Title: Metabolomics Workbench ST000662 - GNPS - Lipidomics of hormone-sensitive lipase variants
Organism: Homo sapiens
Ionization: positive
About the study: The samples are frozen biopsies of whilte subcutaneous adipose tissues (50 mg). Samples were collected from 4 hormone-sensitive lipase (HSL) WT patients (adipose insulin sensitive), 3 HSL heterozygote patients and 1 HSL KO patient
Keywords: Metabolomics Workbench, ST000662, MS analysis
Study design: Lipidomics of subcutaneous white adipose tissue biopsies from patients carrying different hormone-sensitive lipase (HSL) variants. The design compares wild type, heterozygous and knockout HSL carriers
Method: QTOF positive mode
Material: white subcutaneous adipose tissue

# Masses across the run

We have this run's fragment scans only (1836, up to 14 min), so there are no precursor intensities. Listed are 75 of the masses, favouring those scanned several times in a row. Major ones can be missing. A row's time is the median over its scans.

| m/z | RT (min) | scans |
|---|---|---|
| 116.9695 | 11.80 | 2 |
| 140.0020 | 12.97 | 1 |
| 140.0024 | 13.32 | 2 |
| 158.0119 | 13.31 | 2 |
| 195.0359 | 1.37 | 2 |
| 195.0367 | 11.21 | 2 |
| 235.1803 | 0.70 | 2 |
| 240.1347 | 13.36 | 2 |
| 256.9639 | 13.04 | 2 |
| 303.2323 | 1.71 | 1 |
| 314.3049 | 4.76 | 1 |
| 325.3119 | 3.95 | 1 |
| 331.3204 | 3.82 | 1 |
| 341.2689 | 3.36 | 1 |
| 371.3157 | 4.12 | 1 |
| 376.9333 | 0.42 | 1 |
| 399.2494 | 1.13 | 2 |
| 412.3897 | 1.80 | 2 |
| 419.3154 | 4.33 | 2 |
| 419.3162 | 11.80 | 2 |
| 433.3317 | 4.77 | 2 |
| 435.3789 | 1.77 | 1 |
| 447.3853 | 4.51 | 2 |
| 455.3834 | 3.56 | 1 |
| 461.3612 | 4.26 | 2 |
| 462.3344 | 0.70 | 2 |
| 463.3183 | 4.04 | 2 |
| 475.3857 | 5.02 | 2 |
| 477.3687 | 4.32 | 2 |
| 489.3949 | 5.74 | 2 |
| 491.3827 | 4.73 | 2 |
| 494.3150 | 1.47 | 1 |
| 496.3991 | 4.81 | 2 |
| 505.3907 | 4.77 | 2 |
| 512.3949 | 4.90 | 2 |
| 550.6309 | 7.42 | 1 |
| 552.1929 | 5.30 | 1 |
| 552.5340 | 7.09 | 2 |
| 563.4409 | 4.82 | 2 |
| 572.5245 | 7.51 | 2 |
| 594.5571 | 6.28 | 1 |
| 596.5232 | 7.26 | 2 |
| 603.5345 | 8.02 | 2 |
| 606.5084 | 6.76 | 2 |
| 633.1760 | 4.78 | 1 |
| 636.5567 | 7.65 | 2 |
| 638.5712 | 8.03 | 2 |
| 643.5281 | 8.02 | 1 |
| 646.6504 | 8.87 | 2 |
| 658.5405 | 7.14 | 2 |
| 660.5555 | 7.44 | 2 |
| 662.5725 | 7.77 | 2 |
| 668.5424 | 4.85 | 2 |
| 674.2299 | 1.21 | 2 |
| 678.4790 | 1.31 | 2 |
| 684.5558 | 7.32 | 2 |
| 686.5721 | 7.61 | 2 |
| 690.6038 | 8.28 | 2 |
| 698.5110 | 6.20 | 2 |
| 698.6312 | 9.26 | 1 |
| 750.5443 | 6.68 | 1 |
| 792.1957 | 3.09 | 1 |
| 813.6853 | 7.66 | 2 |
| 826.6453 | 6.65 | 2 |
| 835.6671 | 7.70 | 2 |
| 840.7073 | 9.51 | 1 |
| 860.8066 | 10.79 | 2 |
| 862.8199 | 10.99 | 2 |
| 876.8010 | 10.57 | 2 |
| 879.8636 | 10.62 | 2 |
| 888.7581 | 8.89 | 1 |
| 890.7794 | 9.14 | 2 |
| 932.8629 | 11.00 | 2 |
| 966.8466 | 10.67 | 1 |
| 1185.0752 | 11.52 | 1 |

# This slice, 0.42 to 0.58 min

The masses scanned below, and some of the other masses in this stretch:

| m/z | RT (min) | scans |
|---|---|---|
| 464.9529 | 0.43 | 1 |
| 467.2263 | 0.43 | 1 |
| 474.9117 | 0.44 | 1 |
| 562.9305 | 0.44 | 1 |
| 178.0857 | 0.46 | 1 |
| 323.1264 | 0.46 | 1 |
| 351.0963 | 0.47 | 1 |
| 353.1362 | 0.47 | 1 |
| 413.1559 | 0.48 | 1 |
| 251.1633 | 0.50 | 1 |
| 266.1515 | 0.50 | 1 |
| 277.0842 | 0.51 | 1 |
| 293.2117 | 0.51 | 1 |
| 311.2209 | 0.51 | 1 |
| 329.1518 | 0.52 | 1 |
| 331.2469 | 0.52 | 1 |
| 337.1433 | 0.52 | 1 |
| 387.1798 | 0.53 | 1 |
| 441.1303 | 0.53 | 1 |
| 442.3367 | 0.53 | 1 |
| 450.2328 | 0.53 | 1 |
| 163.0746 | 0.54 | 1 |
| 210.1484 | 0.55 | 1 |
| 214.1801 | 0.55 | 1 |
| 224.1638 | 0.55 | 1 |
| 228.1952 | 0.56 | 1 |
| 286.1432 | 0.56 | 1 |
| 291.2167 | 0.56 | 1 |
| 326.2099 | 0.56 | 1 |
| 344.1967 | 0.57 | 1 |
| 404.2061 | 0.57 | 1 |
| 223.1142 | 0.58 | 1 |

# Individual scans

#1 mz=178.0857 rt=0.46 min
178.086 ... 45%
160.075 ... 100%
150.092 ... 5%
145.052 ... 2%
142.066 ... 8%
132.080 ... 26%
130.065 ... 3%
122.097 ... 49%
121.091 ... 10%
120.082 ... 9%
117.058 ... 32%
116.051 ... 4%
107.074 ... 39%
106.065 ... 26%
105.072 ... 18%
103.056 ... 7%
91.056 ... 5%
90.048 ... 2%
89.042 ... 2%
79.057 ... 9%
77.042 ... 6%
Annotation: Neutral losses: H2O to 160.075, CH2O2 to 132.080. Low-mass fragments fit 150.092 C9H12NO+, 132.080 C9H10N+, 122.097 C8H12N+, 120.082 C8H10N+, 106.065 C7H8N+. No formula scored well. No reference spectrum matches.

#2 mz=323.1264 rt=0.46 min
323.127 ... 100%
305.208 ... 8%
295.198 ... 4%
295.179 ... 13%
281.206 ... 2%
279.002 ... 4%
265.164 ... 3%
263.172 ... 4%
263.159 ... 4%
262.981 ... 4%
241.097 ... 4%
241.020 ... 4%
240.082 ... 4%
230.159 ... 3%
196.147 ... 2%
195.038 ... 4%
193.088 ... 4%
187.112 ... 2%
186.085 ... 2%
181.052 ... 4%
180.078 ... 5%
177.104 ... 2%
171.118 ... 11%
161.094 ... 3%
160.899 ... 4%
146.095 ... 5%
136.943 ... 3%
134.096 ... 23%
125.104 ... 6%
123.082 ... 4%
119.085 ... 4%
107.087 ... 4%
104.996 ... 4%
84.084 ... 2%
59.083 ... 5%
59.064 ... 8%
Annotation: Low-mass fragments fit 171.118 C13H15+, 134.096 C9H12N+, 119.085 C9H11+. No formula scored well. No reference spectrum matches.

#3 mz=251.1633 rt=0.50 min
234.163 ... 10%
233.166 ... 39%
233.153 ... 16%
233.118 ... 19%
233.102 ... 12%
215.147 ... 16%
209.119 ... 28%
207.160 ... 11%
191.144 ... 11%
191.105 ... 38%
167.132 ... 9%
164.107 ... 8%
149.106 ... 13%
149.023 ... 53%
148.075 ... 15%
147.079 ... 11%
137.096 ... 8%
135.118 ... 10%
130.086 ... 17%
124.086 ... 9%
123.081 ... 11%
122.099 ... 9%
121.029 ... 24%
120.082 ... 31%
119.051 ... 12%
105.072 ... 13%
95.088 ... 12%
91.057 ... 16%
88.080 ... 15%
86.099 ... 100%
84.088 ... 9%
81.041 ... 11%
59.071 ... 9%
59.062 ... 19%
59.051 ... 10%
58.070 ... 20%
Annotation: Neutral losses: H2O to 233.153. Low-mass fragments fit 135.118 C10H15+, 123.081 C8H11O+. No formula scored well. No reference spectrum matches.

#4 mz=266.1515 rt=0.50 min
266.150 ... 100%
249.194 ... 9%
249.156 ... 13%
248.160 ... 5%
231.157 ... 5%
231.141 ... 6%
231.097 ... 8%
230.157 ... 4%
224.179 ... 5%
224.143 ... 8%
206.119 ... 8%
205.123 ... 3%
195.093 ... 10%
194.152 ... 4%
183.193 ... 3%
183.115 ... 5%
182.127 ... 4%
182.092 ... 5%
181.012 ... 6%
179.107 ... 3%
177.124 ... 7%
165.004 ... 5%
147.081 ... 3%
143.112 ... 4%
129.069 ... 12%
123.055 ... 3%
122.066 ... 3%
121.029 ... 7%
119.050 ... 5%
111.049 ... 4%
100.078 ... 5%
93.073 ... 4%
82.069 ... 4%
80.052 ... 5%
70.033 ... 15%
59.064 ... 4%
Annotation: Neutral losses: C2H2O to 224.143. No formula scored well. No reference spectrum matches.

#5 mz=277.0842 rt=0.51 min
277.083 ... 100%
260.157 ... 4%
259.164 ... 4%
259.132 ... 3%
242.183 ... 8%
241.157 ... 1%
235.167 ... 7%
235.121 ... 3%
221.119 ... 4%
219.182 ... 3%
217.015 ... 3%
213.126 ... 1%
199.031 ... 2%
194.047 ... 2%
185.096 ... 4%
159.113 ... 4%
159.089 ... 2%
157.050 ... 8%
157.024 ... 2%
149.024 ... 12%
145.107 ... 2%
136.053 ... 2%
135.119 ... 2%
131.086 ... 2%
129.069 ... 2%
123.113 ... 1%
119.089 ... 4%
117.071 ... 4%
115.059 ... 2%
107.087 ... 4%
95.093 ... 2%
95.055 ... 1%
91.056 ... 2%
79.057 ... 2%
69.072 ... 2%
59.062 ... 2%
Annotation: Low-mass fragments fit 131.086 C10H11+. No formula scored well. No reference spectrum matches.

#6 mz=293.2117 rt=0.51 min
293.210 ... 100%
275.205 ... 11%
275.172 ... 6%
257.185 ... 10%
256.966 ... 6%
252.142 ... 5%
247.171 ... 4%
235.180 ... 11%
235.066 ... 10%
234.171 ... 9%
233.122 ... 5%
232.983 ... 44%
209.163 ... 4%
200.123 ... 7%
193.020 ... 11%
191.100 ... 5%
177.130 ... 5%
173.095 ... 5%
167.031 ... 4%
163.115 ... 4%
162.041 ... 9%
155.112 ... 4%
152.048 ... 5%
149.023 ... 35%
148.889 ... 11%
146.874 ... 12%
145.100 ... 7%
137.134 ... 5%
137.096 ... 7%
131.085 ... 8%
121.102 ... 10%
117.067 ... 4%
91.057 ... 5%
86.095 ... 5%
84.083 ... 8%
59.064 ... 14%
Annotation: Low-mass fragments fit 137.096 C9H13O+, 121.102 C9H13+. No formula scored well. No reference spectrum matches.

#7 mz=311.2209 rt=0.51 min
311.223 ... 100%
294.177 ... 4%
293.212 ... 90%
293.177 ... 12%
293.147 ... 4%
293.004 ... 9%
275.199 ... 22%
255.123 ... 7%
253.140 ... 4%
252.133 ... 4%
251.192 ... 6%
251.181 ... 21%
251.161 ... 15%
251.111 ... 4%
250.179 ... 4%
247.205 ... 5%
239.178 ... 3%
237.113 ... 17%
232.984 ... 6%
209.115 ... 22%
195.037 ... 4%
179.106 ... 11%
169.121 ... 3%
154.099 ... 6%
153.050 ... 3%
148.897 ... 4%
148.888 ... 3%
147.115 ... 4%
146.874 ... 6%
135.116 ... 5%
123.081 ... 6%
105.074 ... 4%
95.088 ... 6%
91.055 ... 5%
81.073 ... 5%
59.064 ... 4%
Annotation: The ion is C18H31O4+.

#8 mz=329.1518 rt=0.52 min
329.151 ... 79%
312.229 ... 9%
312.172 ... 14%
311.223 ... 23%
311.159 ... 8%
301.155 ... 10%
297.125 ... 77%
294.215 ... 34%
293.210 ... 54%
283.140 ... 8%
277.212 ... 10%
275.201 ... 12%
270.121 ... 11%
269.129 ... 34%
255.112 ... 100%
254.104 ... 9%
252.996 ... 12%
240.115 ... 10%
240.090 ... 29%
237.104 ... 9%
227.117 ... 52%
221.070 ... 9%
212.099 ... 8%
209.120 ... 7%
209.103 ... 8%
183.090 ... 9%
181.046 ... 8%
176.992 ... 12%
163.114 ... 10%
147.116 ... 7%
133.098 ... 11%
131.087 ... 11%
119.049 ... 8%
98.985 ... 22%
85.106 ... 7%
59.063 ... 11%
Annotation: Neutral losses: CH4O to 297.125. Low-mass fragments fit 131.087 C10H11+. No formula scored well. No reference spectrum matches.

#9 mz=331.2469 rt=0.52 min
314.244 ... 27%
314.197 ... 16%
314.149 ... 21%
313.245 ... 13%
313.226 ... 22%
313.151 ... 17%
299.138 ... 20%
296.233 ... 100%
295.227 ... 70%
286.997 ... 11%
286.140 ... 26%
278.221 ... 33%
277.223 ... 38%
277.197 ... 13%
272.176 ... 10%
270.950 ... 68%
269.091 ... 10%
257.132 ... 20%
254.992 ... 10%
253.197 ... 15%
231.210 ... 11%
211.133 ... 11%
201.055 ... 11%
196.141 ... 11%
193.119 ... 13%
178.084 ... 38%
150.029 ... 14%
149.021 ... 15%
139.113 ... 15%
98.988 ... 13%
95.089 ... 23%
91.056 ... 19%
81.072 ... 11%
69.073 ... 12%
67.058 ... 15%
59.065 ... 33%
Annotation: Neutral losses: 2 H2O to 295.227. Low-mass fragments fit 139.113 C9H15O+. No formula scored well. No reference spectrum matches.

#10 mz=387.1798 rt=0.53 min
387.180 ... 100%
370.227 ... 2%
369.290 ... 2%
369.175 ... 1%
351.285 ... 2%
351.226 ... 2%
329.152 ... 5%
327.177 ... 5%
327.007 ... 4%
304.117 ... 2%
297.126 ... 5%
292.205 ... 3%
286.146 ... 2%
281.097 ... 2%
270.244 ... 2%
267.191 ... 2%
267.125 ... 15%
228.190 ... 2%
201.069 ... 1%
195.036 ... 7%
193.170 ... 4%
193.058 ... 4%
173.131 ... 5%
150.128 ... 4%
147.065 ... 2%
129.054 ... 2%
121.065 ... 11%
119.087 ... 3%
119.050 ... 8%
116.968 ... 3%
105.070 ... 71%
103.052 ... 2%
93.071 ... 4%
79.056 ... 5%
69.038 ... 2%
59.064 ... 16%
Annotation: Ion C22H27O6+, likely [M+H]+ of C22H26O6; structure open. Estimated probability 0.76.
Structure candidates for C22H26O6 [M+H]+, most likely first: Cc1ccc(C2OC3COC(c4ccc(C)cc4)OC3C(C(O)CO)O2)cc1 44%; Cc1ccc(C2OC3COC(c4ccccc4C)OC3C(C(O)CO)O2)cc1 7%; Cc1cccc(C2OC3COC(c4cccc(C)c4)OC3C(C(O)CO)O2)c1 7%; none of these 42%
Fragment ions: 93.071 C7H9+; 105.070 C8H9+; 119.050 C8H7O+; 121.065 C8H9O+; 387.180 precursor

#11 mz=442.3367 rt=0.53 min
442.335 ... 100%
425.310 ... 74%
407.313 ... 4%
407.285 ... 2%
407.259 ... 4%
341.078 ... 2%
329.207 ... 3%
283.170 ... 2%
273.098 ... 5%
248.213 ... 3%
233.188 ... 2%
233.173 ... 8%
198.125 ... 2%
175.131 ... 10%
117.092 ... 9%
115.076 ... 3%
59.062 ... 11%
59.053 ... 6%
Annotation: Neutral losses: NH3 to 425.310. Low-mass fragments fit 117.092 C6H13O2+. No formula scored well. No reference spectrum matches.

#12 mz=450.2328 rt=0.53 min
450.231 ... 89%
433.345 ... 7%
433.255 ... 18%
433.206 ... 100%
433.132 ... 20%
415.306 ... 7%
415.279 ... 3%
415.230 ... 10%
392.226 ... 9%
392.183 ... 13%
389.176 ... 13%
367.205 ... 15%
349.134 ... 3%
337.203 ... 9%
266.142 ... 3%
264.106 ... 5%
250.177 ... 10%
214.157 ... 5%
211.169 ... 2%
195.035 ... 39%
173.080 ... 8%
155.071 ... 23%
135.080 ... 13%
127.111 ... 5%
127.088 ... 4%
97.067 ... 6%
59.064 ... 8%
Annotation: Neutral losses: NH3 to 433.206. Low-mass fragments fit 155.071 C8H11O3+. No formula scored well. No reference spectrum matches.

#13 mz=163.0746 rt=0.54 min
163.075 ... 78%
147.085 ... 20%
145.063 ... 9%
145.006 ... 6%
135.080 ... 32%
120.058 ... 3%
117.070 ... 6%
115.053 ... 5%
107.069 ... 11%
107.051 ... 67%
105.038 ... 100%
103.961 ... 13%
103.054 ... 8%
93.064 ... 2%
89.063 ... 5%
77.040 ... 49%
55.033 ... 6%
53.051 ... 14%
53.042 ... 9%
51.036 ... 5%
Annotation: The ion is C10H11O2+. May be an in-source fragment. Some main peaks are unassigned, so the spectrum may be mixed.

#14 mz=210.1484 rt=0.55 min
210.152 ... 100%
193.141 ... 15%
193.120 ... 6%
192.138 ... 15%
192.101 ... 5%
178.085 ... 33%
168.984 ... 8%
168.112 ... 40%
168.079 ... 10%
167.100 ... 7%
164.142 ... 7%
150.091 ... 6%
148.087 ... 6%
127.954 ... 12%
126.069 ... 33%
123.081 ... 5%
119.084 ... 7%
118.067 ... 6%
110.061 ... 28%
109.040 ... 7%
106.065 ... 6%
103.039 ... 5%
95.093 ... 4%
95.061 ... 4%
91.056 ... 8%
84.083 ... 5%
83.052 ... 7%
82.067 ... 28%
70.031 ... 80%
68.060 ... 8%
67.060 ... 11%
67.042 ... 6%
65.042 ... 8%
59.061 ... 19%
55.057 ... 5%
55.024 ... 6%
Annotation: Neutral losses: H2O to 192.138. Low-mass fragments fit 123.081 C8H11O+, 110.061 C6H8NO+, 106.065 C7H8N+, 59.061 C2H7N2+. No formula scored well. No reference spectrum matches.

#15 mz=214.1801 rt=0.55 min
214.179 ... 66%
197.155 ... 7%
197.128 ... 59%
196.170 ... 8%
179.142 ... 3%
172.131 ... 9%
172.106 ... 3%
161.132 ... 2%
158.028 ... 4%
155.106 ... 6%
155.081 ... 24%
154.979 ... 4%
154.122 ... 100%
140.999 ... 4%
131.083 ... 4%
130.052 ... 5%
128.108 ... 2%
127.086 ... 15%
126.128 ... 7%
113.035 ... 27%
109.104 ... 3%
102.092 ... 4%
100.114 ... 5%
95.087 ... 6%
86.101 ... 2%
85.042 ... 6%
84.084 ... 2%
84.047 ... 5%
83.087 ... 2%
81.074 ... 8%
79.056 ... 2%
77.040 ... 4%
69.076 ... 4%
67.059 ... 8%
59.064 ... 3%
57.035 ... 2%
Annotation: Low-mass fragments fit 126.128 C8H16N+. No formula scored well. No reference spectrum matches.

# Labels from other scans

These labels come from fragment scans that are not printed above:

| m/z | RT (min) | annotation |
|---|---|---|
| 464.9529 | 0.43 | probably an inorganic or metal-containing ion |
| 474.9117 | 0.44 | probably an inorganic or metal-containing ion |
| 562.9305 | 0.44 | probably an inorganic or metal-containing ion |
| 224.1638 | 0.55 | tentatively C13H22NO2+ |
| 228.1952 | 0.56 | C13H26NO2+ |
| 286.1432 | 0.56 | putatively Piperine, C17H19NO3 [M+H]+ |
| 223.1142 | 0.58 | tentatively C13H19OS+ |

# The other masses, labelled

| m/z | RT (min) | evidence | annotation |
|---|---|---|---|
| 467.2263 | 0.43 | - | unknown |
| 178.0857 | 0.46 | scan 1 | unknown |
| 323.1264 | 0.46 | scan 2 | unknown |
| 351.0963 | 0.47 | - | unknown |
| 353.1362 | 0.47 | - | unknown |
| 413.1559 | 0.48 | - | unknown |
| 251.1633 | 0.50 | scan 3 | unknown |
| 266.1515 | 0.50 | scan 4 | unknown |
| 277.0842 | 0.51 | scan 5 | unknown |
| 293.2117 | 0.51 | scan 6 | unknown |
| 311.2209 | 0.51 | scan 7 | probably C18H31O4+ |
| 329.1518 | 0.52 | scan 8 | unknown |
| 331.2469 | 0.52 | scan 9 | unknown |
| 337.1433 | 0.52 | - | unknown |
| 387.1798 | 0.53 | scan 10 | probably C22H26O6 [M+H]+ |
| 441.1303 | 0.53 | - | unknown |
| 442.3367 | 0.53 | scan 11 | unknown |
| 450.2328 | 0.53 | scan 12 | unknown |
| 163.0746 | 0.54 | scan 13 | probably C10H11O2+ (the spectrum may be mixed) |
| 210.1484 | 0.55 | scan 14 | unknown |
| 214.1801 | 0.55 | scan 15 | unknown |
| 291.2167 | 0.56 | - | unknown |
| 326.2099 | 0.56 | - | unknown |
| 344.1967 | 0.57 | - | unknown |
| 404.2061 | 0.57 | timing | probably [M+NH4]+ of the molecule that gives 387.1798 (C22H26O6) |

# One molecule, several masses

- At 0.53 min, 2 masses probably come from one molecule, C22H26O6: 387.1798 [M+H]+ and 404.2061 [M+NH4]+.